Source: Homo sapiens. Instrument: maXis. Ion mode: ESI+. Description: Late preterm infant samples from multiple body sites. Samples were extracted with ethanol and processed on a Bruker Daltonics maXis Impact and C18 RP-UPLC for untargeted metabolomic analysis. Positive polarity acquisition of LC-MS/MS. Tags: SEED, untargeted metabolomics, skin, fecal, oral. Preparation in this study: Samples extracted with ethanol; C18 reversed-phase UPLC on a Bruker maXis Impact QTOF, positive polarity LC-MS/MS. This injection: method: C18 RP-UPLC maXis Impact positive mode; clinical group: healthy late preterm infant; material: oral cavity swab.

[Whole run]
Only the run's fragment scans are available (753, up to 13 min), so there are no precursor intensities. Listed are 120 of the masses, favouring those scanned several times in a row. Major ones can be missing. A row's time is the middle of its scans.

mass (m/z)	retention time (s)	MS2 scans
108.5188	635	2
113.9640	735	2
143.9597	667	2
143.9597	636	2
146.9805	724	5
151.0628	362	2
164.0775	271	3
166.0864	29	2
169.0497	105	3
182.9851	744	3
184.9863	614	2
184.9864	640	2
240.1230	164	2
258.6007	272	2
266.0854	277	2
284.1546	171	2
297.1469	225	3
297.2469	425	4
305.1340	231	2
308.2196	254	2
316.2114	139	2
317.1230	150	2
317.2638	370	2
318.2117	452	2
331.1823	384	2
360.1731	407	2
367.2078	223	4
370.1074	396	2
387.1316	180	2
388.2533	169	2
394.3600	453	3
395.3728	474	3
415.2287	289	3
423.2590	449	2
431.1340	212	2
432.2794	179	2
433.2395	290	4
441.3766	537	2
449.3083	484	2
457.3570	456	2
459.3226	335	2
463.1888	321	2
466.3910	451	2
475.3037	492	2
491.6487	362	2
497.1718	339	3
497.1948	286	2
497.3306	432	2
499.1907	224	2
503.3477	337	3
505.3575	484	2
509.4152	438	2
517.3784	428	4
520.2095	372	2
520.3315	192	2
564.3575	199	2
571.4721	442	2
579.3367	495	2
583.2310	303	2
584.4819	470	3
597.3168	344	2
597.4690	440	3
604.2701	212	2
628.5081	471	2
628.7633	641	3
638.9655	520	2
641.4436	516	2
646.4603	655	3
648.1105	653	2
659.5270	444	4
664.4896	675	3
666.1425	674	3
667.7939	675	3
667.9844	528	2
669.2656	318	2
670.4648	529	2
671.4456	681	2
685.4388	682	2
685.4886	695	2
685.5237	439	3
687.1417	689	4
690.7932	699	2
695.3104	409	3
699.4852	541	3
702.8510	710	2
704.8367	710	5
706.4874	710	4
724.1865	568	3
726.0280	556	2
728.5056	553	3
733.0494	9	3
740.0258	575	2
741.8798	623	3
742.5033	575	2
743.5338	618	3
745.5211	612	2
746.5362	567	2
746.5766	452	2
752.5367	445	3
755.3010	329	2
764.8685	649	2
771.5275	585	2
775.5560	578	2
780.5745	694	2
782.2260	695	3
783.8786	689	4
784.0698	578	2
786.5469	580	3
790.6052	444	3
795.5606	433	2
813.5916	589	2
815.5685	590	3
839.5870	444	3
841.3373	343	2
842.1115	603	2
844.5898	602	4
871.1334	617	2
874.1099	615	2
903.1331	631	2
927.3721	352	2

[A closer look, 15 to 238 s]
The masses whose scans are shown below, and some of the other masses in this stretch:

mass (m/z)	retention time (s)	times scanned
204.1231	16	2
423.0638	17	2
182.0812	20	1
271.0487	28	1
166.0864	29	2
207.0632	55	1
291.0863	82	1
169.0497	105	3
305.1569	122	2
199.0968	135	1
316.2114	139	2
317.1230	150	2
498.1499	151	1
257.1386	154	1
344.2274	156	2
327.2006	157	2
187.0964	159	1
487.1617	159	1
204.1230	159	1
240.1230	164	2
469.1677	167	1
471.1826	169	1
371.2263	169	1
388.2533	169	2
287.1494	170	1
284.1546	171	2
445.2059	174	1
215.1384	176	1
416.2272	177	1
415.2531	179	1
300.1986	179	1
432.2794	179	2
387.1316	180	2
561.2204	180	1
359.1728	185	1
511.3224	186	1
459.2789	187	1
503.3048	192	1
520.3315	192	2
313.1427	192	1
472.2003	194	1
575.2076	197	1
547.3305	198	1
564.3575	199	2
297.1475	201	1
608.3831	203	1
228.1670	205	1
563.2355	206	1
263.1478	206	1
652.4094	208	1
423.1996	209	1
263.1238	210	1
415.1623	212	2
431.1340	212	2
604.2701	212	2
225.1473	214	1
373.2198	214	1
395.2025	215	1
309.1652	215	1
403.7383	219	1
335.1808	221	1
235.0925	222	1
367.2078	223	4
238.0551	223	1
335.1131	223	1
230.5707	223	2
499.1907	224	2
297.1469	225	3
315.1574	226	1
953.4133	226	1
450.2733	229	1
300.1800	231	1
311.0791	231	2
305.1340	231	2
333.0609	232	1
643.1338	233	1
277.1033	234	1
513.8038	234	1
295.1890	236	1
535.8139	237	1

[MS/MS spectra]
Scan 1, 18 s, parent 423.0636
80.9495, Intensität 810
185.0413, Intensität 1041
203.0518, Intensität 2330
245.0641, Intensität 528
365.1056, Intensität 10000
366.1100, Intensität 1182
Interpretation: Candidate ion formulas, none certain: C14H21ClNaO11+ 0.09. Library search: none.

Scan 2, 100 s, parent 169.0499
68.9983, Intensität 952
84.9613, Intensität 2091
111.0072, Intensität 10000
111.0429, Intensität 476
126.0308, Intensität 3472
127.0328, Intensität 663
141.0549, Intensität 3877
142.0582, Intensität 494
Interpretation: Tentatively 2,6-Dimethoxyquinone, COC1=CC(=O)C=C(OC)C1=O (C8H8O4, [M+H]+). (p = 0.60).
Fragment ions: 68.9983: C3HO2+; 111.0072: C5H3O3+; 111.0429: C6H7O2+; 141.0549: C7H9O3+
Ranked candidates for C8H8O4 [M+H]+: 2,6-Dimethoxyquinone, COC1=CC(=O)C=C(OC)C1=O 0.60; 2,5-Dimethoxy-1,4-benzoquinone, COC1=CC(=O)C(OC)=CC1=O 0.14; 4,5-dimethoxycyclohexa-3,5-diene-1,2-dione, COC1=CC(=O)C(=O)C=C1OC 0.05; 3,5-dimethoxycyclohexa-3,5-diene-1,2-dione, COC1=CC(=O)C(=O)C(OC)=C1 0.04; not listed 0.17

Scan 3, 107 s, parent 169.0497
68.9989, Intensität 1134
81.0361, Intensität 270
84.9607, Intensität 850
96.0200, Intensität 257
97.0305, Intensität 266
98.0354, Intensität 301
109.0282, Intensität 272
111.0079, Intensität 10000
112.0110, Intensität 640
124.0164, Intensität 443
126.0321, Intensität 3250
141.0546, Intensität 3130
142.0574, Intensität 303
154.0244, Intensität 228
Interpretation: Tentatively 2,6-Dimethoxyquinone, COC1=CC(=O)C=C(OC)C1=O (C8H8O4, [M+H]+). (p = 0.60). Likely class: Organooxygen compounds.
Fragment ions: 68.9989: C3HO2+; 111.0079: C5H3O3+; 141.0546: C7H9O3+
Ranked candidates for C8H8O4 [M+H]+: 2,6-Dimethoxyquinone, COC1=CC(=O)C=C(OC)C1=O 0.60; 2,5-Dimethoxy-1,4-benzoquinone, COC1=CC(=O)C(OC)=CC1=O 0.14; 4,5-dimethoxycyclohexa-3,5-diene-1,2-dione, COC1=CC(=O)C(=O)C=C1OC 0.05; 3,5-dimethoxycyclohexa-3,5-diene-1,2-dione, COC1=CC(=O)C(=O)C(OC)=C1 0.04; not listed 0.17

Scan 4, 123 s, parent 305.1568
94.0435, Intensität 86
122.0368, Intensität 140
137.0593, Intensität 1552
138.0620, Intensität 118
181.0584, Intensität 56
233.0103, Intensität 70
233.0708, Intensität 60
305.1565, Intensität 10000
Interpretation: [M+Na]+ of C12H26O7, probably Hexaethylene glycol, OCCOCCOCCOCCOCCOCCO. Another ion of the same compound would help confirm this. (p = 0.80).
Fragment ions: 137.0593: C8H9O2+; 305.1565: C12H26NaO7+ (precursor)

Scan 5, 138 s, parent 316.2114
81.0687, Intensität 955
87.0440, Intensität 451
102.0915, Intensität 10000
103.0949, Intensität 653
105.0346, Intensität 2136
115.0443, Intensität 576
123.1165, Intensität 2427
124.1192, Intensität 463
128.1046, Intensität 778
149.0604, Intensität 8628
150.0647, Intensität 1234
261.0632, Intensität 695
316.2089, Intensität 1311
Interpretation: C16H30NO5+; most likely C16H29NO5 as [M+H]+. No structure assigned. (p = 0.88).
Fragment ions: 81.0687: C6H9+; 87.0440: C4H7O2+; 102.0915: C5H12NO+; 105.0346: C7H5O+; 123.1165: C9H15+; 149.0604: C9H9O2+; 316.2089: C16H30NO5+ (precursor)
Ranked candidates for C16H29NO5 [M+H]+: COC(=O)CCC(=O)OCCN1C(C)(C)CC(O)CC1(C)C 0.21; COC(=O)CCC(=O)OC1CC(C)(C)N(CCO)C(C)(C)C1 (in silico) 0.06; not listed 0.73

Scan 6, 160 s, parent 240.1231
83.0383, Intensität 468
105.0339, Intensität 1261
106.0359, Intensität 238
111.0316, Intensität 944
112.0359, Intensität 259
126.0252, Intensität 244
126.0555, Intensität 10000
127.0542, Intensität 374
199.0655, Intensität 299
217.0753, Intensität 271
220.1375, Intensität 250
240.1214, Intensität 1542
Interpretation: Tentative composition C12H18NO4+. (p = 0.62).
Fragment ions: 105.0339: C7H5O+; 126.0555: C6H8NO2+; 240.1214: C12H18NO4+ (precursor)

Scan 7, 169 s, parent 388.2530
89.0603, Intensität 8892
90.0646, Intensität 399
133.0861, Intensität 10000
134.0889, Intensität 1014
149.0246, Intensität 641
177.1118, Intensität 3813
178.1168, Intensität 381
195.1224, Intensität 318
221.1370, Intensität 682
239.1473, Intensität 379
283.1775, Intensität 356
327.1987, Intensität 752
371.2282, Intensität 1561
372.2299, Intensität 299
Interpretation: [M+NH4]+ of C16H34O9, probably Octaethylene glycol, OCCOCCOCCOCCOCCOCCOCCOCCO. (p = 0.88).
Fragment ions: 89.0603: C4H9O2+ (*CCOCCO); 133.0861: C6H13O3+ (*CCOCCOCCO); 149.0246: C8H5O3+; 177.1118: C8H17O4+ (*CCOCCOCCOCCO); 327.1987: C14H31O8+ (*OCCOCCOCCOCCOCCOCCOCCO); 371.2282: C16H35O9+
Ranked candidates for C16H34O9 [M+NH4]+: Octaethylene glycol, OCCOCCOCCOCCOCCOCCOCCOCCO 0.88; not listed 0.12

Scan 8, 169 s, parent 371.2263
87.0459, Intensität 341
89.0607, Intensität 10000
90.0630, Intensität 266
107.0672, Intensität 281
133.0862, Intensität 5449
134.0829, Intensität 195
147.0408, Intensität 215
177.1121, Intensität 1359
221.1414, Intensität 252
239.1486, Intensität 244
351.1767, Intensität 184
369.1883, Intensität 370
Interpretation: Elutes with scan 7, and the two masses fit one molecule, C16H34O9, as [M+NH4]+ there and [M+H]+ here. C16H34O9, seen as [M+H]+; assigned to Octaethylene glycol, OCCOCCOCCOCCOCCOCCOCCOCCO. (p = 0.92).
Fragment ions: 89.0607: C4H9O2+ (*CCOCCO); 133.0862: C6H13O3+ (*CCOCCOCCO); 177.1121: C8H17O4+ (*CCOCCOCCOCCO)
Ranked candidates for C16H34O9 [M+H]+: Octaethylene glycol, OCCOCCOCCOCCOCCOCCOCCOCCO 0.92; not listed 0.08

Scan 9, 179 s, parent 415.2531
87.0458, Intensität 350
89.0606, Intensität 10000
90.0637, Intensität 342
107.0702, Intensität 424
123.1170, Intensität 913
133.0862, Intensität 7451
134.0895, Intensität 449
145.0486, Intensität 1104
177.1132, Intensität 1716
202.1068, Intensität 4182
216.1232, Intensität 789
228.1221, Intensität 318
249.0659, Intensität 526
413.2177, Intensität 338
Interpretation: [M+H]+ of C18H38O10, probably Nonaethylene glycol, OCCOCCOCCOCCOCCOCCOCCOCCOCCO. (p = 0.79).
Fragment ions: 89.0606: C4H9O2+ (*CCOCCO); 107.0702: C4H11O3+ (*OCCOCCO); 123.1170: C9H15+; 133.0862: C6H13O3+ (*CCOCCOCCO); 145.0486: C6H9O4+; 177.1132: C8H17O4+ (*CCOCCOCCOCCO)
Ranked candidates for C18H38O10 [M+H]+: Nonaethylene glycol, OCCOCCOCCOCCOCCOCCOCCOCCOCCO 0.79; not listed 0.21

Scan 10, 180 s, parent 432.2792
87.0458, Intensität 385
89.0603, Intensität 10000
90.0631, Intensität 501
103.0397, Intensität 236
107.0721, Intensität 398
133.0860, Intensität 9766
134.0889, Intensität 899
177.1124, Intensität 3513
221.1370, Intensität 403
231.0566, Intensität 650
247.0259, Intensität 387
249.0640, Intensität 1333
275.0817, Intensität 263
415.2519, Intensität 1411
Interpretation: Comes out with scan 9, and together they fit one molecule, C18H38O10, as [M+H]+ there and [M+NH4]+ here. [M+NH4]+ of C18H38O10, probably Nonaethylene glycol, OCCOCCOCCOCCOCCOCCOCCOCCOCCO. (p = 0.86).
Fragment ions: 89.0603: C4H9O2+ (*CCOCCO); 133.0860: C6H13O3+ (*CCOCCOCCO); 177.1124: C8H17O4+ (*CCOCCOCCOCCO); 221.1370: C10H21O5+ (*CCOCCOCCOCCOCCO); 415.2519: C18H39O10+
Ranked candidates for C18H38O10 [M+NH4]+: Nonaethylene glycol, OCCOCCOCCOCCOCCOCCOCCOCCOCCO 0.86; not listed 0.14

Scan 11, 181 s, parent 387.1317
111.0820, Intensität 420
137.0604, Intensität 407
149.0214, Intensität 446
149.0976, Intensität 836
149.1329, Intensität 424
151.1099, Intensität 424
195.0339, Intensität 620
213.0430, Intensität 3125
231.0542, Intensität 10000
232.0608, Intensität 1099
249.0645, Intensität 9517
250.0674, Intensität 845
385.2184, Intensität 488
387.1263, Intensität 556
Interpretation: Candidate ion formulas, none certain: C23H19N2O4+ 0.10. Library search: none.

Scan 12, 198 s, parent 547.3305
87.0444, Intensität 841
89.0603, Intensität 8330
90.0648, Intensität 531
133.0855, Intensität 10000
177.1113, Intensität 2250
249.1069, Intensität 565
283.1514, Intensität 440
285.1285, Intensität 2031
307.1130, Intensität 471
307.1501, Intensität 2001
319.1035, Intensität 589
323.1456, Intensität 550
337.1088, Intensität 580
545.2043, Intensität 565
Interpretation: [M+H]+ of C24H50O13, probably dodecaethylene glycol, OCCOCCOCCOCCOCCOCCOCCOCCOCCOCCOCCOCCO. (p = 0.79).
Fragment ions: 87.0444: C4H7O2+; 89.0603: C4H9O2+ (*CCOCCO); 133.0855: C6H13O3+ (*CCOCCOCCO); 177.1113: C8H17O4+ (*CCOCCOCCOCCO); 283.1514: C15H23O5+
Ranked candidates for C24H50O13 [M+H]+: dodecaethylene glycol, OCCOCCOCCOCCOCCOCCOCCOCCOCCOCCOCCOCCO 0.79; not listed 0.21

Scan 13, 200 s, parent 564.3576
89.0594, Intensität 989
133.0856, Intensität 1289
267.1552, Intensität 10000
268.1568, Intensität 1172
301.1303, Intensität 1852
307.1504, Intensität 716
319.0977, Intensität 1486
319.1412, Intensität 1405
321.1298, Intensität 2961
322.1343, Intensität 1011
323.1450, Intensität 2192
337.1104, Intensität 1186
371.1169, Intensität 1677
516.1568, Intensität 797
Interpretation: Comes out with scan 12, and the two masses fit one molecule, C24H50O13, as [M+H]+ there and [M+NH4]+ here. That would make the ion C24H54NO13+.

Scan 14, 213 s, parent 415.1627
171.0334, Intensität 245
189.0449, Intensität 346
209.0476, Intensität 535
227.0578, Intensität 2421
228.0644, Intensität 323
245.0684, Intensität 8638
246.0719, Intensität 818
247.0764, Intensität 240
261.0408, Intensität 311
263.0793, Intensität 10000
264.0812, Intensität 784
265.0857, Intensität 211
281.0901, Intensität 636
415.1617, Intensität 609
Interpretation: Tentative composition C19H27O10+. Possibly formed in the source. Much of the strong signal is not assigned to this ion.

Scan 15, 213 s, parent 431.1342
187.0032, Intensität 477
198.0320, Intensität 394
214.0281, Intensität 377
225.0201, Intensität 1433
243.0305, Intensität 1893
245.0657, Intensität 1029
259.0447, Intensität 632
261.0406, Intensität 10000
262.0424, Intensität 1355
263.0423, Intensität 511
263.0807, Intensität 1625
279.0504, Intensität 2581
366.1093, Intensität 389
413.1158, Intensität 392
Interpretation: Probably not a sample metabolite as such: iron adduct ion, FeC18H31O8+. (p = 0.68)

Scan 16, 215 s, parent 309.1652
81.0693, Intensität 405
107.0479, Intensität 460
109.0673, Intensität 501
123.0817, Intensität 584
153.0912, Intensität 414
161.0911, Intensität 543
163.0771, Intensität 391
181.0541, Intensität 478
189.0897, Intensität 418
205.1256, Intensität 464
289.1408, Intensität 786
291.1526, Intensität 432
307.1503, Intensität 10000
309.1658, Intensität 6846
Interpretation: Tentative composition C15H26NaO5+.

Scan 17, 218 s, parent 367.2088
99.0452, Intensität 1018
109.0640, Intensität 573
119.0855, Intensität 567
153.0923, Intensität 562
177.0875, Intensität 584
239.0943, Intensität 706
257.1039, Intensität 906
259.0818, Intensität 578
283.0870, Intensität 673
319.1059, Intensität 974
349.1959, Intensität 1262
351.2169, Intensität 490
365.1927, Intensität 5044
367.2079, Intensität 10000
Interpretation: Tentative composition C18H32NaO6+. This scan alone may not settle the call.

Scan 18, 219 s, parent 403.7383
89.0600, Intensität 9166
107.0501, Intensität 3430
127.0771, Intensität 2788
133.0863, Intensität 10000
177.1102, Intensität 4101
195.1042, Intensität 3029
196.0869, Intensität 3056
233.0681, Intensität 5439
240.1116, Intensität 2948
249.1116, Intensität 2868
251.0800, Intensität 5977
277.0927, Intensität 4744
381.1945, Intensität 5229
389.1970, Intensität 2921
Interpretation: By mass alone: 127.0771 C7H11O2+, 89.0600 C4H9O2+. No formula scored well. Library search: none.

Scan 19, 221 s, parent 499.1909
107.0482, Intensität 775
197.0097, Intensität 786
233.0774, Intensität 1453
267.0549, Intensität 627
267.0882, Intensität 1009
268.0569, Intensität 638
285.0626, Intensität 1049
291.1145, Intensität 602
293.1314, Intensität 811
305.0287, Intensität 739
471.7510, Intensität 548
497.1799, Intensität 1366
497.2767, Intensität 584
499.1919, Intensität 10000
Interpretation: Tentative composition C25H32NaO9+. Another ion of the same compound would help confirm this. (p = 0.58).
Fragment ions: 197.0097: C8H5O6+; 233.0774: C11H14NaO4+; 267.0882: C13H15O6+; 285.0626: C12H13O8+; 293.1314: C23H17+; 499.1919: C25H32NaO9+ (precursor)

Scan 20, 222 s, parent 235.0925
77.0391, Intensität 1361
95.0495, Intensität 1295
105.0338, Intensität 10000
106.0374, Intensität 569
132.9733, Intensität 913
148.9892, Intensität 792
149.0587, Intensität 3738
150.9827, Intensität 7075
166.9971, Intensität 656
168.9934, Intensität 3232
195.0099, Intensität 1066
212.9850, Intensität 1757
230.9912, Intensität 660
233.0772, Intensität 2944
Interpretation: Tentative composition C11H16NaO4+. Another ion of the same compound would help confirm this. (p = 0.71).
Fragment ions: 77.0391: C6H5+; 95.0495: C6H7O+; 105.0338: C7H5O+

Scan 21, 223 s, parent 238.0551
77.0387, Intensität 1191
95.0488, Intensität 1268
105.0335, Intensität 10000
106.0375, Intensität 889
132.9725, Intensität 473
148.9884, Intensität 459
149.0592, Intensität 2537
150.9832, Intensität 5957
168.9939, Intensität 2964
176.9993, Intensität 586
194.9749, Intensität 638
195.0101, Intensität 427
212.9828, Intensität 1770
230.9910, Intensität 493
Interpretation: Probably not a sample metabolite as such: iron adduct ion, FeC7H20NO2S+. This scan alone may not settle the call. (p = 0.78)

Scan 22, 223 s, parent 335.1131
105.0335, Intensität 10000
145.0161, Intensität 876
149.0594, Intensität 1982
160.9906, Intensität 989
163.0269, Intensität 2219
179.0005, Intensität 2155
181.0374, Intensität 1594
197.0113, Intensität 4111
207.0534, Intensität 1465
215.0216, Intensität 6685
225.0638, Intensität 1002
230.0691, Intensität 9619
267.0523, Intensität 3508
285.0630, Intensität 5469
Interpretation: Likely metal adduct ion. (p = 0.66)

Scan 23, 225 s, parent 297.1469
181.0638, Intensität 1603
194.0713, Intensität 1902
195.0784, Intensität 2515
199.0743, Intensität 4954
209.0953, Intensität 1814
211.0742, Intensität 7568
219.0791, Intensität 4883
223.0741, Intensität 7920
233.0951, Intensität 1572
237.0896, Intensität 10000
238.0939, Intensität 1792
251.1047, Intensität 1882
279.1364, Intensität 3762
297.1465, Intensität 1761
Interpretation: C19H21O3+; most likely C19H20O3 as [M+H]+. No structure assigned. (p = 0.87).
Fragment ions: 181.0638: C13H9O+; 195.0784: C14H11O+; 199.0743: C13H11O2+; 209.0953: C15H13O+; 211.0742: C14H11O2+; 219.0791: C16H11O+; 223.0741: C15H11O2+; 233.0951: C17H13O+; 237.0896: C16H13O2+; 251.1047: C17H15O2+; 279.1364: C19H19O2+; 297.1465: C19H21O3+ (precursor)

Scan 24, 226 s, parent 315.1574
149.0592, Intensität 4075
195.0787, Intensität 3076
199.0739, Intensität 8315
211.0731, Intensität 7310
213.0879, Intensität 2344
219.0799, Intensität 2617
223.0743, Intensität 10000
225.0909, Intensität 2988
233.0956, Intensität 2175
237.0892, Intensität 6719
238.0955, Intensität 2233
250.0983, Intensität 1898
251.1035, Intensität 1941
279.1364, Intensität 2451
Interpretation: C19H23O4+; most likely C19H22O4 as [M+H]+. No structure assigned. (p = 0.86).
Fragment ions: 149.0592: C9H9O2+; 195.0787: C14H11O+; 199.0739: C13H11O2+; 211.0731: C14H11O2+; 219.0799: C16H11O+; 225.0909: C15H13O2+; 233.0956: C17H13O+; 237.0892: C16H13O2+; 251.1035: C17H15O2+; 279.1364: C19H19O2+
Ranked candidates for C19H22O4 [M+H]+: Oc1ccc2cc1-c1cc(ccc1O)CCC(O)CC(O)CC2 0.35; not listed 0.65

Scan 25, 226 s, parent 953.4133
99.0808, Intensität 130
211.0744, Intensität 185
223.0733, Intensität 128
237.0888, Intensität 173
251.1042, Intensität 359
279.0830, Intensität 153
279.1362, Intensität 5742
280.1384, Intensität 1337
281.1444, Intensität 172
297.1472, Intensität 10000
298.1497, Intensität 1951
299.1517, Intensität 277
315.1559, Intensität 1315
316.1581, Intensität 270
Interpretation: Tentative composition C50H65O18+. (p = 0.88).
Fragment ions: 279.1362: C19H19O2+; 297.1472: C19H21O3+; 315.1559: C19H23O4+
Ranked candidates for C25H32O9 [2M+H]+: OCC1OC(OC2CCc3ccc(O)c(c3)-c3cc(ccc3O)CCC(O)C2)C(O)C(O)C1O 0.24; not listed 0.76

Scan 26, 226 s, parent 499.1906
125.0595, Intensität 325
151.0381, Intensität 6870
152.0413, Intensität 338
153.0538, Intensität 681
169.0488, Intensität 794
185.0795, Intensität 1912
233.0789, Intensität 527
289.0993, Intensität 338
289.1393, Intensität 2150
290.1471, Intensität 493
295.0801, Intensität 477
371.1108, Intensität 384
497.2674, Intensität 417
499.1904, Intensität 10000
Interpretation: C25H32NaO9+; most likely C25H32O9 as [M+Na]+. No structure assigned. Another ion of the same compound would help confirm this. (p = 0.84).
Fragment ions: 125.0595: C7H9O2+; 289.1393: C15H22NaO4+; 499.1904: C25H32NaO9+ (precursor)

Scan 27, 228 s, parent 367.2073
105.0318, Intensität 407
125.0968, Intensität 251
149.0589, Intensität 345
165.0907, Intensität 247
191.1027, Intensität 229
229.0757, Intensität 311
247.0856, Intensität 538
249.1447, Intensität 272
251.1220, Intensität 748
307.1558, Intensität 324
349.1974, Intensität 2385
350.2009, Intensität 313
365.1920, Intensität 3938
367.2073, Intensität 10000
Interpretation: Tentative composition C18H32NaO6+. This scan alone may not settle the call.

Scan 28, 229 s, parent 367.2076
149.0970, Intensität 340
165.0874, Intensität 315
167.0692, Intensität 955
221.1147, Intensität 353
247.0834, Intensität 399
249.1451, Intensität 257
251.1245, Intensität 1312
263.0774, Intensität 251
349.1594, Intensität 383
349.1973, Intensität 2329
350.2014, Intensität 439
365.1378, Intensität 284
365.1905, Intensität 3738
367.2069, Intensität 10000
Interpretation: Tentative composition C18H32NaO6+. This scan alone may not settle the call.

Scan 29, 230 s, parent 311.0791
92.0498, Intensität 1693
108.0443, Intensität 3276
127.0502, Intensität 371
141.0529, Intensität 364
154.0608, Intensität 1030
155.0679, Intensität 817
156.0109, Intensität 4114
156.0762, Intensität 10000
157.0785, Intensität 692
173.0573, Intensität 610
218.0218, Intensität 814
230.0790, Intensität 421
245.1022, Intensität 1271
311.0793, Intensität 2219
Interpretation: [M+H]+ of C12H14N4O4S, probably Sulfadimethoxine, COc1cc(NS(=O)(=O)c2ccc(N)cc2)nc(OC)n1. (p = 0.79). Likely class: Benzene and substituted derivatives.
Fragment ions: 92.0498: C6H6N+ (*c1ccc(N)cc1); 108.0443: C6H6NO+; 154.0608: C6H8N3O2+ (*Nc1cc(OC)nc(OC)n1); 156.0109: C6H6NO2S+ (*S(=O)(=O)c1ccc(N)cc1); 156.0762: C6H10N3O2+ (*Nc1cc(OC)nc(OC)n1); 173.0573: C6H9N2O4+; 245.1022: C12H13N4O2+; 311.0793: C12H15N4O4S+ (precursor)
Ranked candidates for C12H14N4O4S [M+H]+: Sulfadimethoxine, COc1cc(NS(=O)(=O)c2ccc(N)cc2)nc(OC)n1 0.79; sulphamoprine, COc1cc(OC)nc(NS(=O)(=O)c2ccc(N)cc2)n1 0.09; Sulfadoxine, COc1ncnc(NS(=O)(=O)c2ccc(N)cc2)c1OC 0.05; not listed 0.07

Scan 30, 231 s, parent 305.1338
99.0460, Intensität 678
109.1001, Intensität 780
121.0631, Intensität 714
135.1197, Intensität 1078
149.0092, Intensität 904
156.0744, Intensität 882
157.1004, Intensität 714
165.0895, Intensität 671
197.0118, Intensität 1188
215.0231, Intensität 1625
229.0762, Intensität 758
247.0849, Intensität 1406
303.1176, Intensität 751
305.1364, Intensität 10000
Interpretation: Tentative composition C15H22NaO5+. This scan alone may not settle the call.

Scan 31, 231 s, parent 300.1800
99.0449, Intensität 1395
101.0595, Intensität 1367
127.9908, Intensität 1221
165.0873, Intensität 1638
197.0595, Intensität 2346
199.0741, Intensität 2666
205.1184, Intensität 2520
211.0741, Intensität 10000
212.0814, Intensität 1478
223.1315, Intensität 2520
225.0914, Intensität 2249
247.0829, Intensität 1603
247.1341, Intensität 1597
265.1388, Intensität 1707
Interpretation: Tentative composition C15H26NO5+. Much of the strong signal is not assigned to this ion.

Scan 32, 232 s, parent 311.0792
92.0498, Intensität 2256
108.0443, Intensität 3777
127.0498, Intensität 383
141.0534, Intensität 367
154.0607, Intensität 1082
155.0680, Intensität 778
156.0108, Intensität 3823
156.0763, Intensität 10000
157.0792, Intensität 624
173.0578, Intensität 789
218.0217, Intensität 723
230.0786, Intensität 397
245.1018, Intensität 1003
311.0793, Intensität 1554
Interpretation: [M+H]+ of C12H14N4O4S, probably Sulfadimethoxine, COc1cc(NS(=O)(=O)c2ccc(N)cc2)nc(OC)n1. (p = 0.79).
Fragment ions: 92.0498: C6H6N+ (*c1ccc(N)cc1); 108.0443: C6H6NO+; 154.0607: C6H8N3O2+ (*Nc1cc(OC)nc(OC)n1); 156.0108: C6H6NO2S+ (*S(=O)(=O)c1ccc(N)cc1); 156.0763: C6H10N3O2+ (*Nc1cc(OC)nc(OC)n1); 245.1018: C12H13N4O2+; 311.0793: C12H15N4O4S+ (precursor)
Ranked candidates for C12H14N4O4S [M+H]+: Sulfadimethoxine, COc1cc(NS(=O)(=O)c2ccc(N)cc2)nc(OC)n1 0.79; sulphamoprine, COc1cc(OC)nc(NS(=O)(=O)c2ccc(N)cc2)n1 0.09; Sulfadoxine, COc1ncnc(NS(=O)(=O)c2ccc(N)cc2)c1OC 0.05; not listed 0.07

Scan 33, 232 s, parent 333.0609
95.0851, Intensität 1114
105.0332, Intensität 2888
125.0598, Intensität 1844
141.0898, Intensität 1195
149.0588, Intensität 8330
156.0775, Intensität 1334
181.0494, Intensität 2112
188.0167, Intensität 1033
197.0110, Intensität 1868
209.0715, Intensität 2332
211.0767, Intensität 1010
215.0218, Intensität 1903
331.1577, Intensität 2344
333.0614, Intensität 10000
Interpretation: Comes out with scan 29, and the two masses fit one molecule, C12H14N4O4S, as [M+H]+ there and [M+Na]+ here. [M+Na]+ of C12H14N4O4S, probably Sulfadimethoxine, COc1cc(NS(=O)(=O)c2ccc(N)cc2)nc(OC)n1. Another ion of the same compound would help confirm this. (p = 0.74).
Fragment ions: 95.0851: C7H11+; 105.0332: C7H5O+; 125.0598: C7H9O2+; 188.0167: C10H6NOS+; 333.0614: C12H14N4NaO4S+ (precursor)

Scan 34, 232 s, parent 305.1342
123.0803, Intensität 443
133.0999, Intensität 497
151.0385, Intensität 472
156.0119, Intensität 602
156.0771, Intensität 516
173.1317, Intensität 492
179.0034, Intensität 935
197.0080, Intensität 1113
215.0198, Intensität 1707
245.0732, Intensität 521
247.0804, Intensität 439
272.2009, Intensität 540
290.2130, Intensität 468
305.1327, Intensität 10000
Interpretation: Tentative composition C15H22NaO5+. This scan alone may not settle the call.

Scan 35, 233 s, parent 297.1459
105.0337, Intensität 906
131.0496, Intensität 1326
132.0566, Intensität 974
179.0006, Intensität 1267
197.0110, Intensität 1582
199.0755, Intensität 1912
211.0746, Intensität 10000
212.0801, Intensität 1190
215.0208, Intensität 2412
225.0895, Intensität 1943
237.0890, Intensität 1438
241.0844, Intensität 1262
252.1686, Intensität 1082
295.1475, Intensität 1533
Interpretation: C19H21O3+; most likely C19H20O3 as [M+H]+. No structure assigned. This scan alone may not settle the call. (p = 0.89).
Fragment ions: 105.0337: C7H5O+; 131.0496: C9H7O+; 199.0755: C13H11O2+; 211.0746: C14H11O2+; 225.0895: C15H13O2+; 237.0890: C16H13O2+; 241.0844: C15H13O3+
Ranked candidates for C19H20O3 [M+H]+: acerogenin C, O=C1CCCCc2ccc(O)c(c2)Oc2ccc(cc2)CC1 0.07; Acerogenin L, O=C1CCCCc2ccc(cc2)Oc2cc(ccc2O)CC1 0.06; not listed 0.87

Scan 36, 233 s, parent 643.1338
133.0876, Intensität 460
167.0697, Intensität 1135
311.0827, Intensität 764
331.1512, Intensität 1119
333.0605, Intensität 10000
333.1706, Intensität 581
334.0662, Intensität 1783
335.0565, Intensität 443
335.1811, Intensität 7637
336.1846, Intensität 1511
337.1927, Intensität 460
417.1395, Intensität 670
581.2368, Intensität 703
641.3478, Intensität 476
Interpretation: Appears at about the same time as scan 29, and the two masses fit one molecule, C12H14N4O4S, as [M+H]+ there and [2M+Na]+ here. That would make the ion C24H28N8NaO8S2+.
Fragment ions: 133.0876: C6H13O3+

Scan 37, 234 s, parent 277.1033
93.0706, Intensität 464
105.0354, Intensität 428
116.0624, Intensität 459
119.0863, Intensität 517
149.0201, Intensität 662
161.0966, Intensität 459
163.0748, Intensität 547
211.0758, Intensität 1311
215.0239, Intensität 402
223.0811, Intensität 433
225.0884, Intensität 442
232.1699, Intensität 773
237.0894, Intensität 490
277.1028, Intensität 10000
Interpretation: Tentative composition C13H18NaO5+. This scan alone may not settle the call. (p = 0.69).
Fragment ions: 93.0706: C7H9+; 119.0863: C9H11+; 149.0201: C6H6NaO3+; 161.0966: C11H13O+; 163.0748: C10H11O2+; 277.1028: C13H18NaO5+ (precursor)

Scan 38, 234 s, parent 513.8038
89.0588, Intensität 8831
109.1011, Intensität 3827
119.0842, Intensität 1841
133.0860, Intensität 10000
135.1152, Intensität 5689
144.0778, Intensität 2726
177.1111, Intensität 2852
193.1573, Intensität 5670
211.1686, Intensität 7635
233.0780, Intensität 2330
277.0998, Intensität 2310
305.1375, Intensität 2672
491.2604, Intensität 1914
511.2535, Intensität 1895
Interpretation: By mass alone: 89.0588 C4H9O2+. No formula scored well. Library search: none.

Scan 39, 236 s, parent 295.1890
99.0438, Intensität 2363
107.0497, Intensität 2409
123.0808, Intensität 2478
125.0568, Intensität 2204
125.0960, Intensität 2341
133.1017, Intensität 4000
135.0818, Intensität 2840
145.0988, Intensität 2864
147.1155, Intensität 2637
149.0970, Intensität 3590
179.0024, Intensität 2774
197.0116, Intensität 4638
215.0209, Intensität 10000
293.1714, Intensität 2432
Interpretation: Tentative composition C17H27O4+. (p = 0.80).
Fragment ions: 99.0438: C5H7O2+; 107.0497: C7H7O+; 123.0808: C8H11O+; 125.0960: C8H13O+; 133.1017: C10H13+; 135.0818: C9H11O+; 147.1155: C11H15+; 149.0970: C10H13O+
Ranked candidates for C17H26O4 [M+H]+: CC(=O)OC1C(C(C)(C)O)CCC2(C)CC(=O)C=C(C)C12 0.08; C=C(C)C1CCC(C)C2(O)C(O)C(OC(C)=O)C(C)=CC12 0.03; not listed 0.89

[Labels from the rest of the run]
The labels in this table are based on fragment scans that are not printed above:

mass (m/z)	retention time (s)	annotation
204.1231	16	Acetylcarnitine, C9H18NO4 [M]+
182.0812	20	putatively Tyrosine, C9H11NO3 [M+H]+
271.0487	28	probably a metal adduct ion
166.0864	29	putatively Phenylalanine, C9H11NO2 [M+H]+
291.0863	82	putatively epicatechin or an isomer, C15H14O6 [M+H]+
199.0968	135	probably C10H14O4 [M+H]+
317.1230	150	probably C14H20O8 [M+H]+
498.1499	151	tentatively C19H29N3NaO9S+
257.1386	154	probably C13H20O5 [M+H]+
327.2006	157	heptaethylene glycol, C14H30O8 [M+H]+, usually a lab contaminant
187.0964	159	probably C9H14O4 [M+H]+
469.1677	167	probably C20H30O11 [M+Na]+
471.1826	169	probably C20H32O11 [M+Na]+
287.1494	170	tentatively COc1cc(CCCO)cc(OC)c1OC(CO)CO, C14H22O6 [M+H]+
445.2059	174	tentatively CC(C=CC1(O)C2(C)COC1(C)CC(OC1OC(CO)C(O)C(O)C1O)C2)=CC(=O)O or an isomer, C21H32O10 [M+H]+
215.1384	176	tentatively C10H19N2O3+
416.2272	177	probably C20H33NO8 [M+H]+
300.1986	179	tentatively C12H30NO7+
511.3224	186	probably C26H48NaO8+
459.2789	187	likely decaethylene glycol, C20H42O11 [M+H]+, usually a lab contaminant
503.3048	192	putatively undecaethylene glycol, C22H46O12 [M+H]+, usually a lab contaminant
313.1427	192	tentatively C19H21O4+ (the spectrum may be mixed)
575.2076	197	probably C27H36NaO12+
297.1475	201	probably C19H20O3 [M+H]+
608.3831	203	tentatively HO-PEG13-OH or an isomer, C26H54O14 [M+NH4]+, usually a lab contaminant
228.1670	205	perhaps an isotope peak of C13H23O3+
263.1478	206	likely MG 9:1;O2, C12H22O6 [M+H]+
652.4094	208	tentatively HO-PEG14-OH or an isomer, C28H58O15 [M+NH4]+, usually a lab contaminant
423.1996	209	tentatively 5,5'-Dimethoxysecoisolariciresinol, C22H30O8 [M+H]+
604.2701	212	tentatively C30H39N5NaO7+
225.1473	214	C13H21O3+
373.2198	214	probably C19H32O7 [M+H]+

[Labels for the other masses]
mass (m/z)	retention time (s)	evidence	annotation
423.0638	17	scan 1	not assigned
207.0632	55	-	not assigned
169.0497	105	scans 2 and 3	tentatively 2,6-Dimethoxyquinone, C8H8O4 [M+H]+
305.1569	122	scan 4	likely Hexaethylene glycol, C12H26O7 [M+Na]+, usually a lab contaminant
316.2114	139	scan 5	probably C16H29NO5 [M+H]+
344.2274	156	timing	probably [M+NH4]+ of the molecule that gives 327.2006 (heptaethylene glycol), usually a lab contaminant
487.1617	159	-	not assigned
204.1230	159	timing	probably [M+NH4]+ of the molecule that gives 187.0964 (C9H14O4)
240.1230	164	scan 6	tentatively C12H18NO4+
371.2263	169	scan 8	Octaethylene glycol, C16H34O9 [M+H]+, usually a lab contaminant
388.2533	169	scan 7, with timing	probably [M+NH4]+ of the molecule that gives 371.2263 (Octaethylene glycol), usually a lab contaminant
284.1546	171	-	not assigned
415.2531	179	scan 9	likely Nonaethylene glycol, C18H38O10 [M+H]+, usually a lab contaminant
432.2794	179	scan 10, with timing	probably [M+NH4]+ of the molecule that gives 415.2531 (likely Nonaethylene glycol), usually a lab contaminant
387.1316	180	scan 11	not assigned
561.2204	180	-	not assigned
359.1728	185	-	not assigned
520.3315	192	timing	probably [M+NH4]+ of the molecule that gives 503.3048 (putatively undecaethylene glycol), usually a lab contaminant
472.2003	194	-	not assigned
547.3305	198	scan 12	likely dodecaethylene glycol, C24H50O13 [M+H]+, usually a lab contaminant
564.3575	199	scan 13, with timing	probably [M+NH4]+ of the molecule that gives 547.3305 (likely dodecaethylene glycol), usually a lab contaminant
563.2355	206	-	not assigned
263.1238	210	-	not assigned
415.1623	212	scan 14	tentatively C19H27O10+ (the spectrum may be mixed)
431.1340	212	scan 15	probably an iron adduct ion
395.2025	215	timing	probably [M+Na]+ of the molecule that gives 373.2198 (C19H32O7)
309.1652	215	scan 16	tentatively C15H26NaO5+
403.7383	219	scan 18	not assigned
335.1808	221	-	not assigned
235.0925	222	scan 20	tentatively C11H16NaO4+
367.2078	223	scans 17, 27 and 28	tentatively C18H32NaO6+
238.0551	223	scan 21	probably an iron adduct ion
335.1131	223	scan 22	probably a metal adduct ion
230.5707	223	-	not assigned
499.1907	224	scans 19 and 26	probably C25H32O9 [M+Na]+
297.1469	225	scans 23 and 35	probably C19H20O3 [M+H]+
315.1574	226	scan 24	probably C19H22O4 [M+H]+
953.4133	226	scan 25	tentatively C50H65O18+
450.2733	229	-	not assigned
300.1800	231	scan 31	tentatively C15H26NO5+ (the spectrum may be mixed)
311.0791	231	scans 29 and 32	likely Sulfadimethoxine, C12H14N4O4S [M+H]+, often an added standard
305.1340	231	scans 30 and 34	tentatively C15H22NaO5+
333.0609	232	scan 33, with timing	probably [M+Na]+ of the molecule that gives 311.0791 (likely Sulfadimethoxine), often an added standard
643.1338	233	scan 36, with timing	probably [2M+Na]+ of the molecule that gives 311.0791 (likely Sulfadimethoxine), often an added standard
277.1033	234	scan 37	tentatively C13H18NaO5+
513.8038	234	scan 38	not assigned
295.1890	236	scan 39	tentatively C17H27O4+
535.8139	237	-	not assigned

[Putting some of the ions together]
- At 157 s, 2 masses probably come from one molecule, heptaethylene glycol (C14H30O8), usually a lab contaminant: 327.2006 [M+H]+ and 344.2274 [M+NH4]+.
- At 159 s, 2 masses probably come from one molecule, C9H14O4: 187.0964 [M+H]+ and 204.1230 [M+NH4]+.
- At 169 s, 2 masses probably come from one molecule, Octaethylene glycol (C16H34O9), usually a lab contaminant: 371.2263 [M+H]+ and 388.2533 [M+NH4]+.
- At 179 s, 2 masses probably come from one molecule, likely Nonaethylene glycol (C18H38O10), usually a lab contaminant: 415.2531 [M+H]+ and 432.2794 [M+NH4]+.
- At 192 s, 2 masses probably come from one molecule, putatively undecaethylene glycol (C22H46O12), usually a lab contaminant: 503.3048 [M+H]+ and 520.3315 [M+NH4]+.
- At 198 s, 2 masses probably come from one molecule, likely dodecaethylene glycol (C24H50O13), usually a lab contaminant: 547.3305 [M+H]+ and 564.3575 [M+NH4]+.
- At 214 s, 2 masses probably come from one molecule, C19H32O7: 373.2198 [M+H]+ and 395.2025 [M+Na]+.
- At 231 s, 3 masses probably come from one molecule, likely Sulfadimethoxine (C12H14N4O4S), often an added standard: 311.0791 [M+H]+, 333.0609 [M+Na]+ and 643.1338 [2M+Na]+.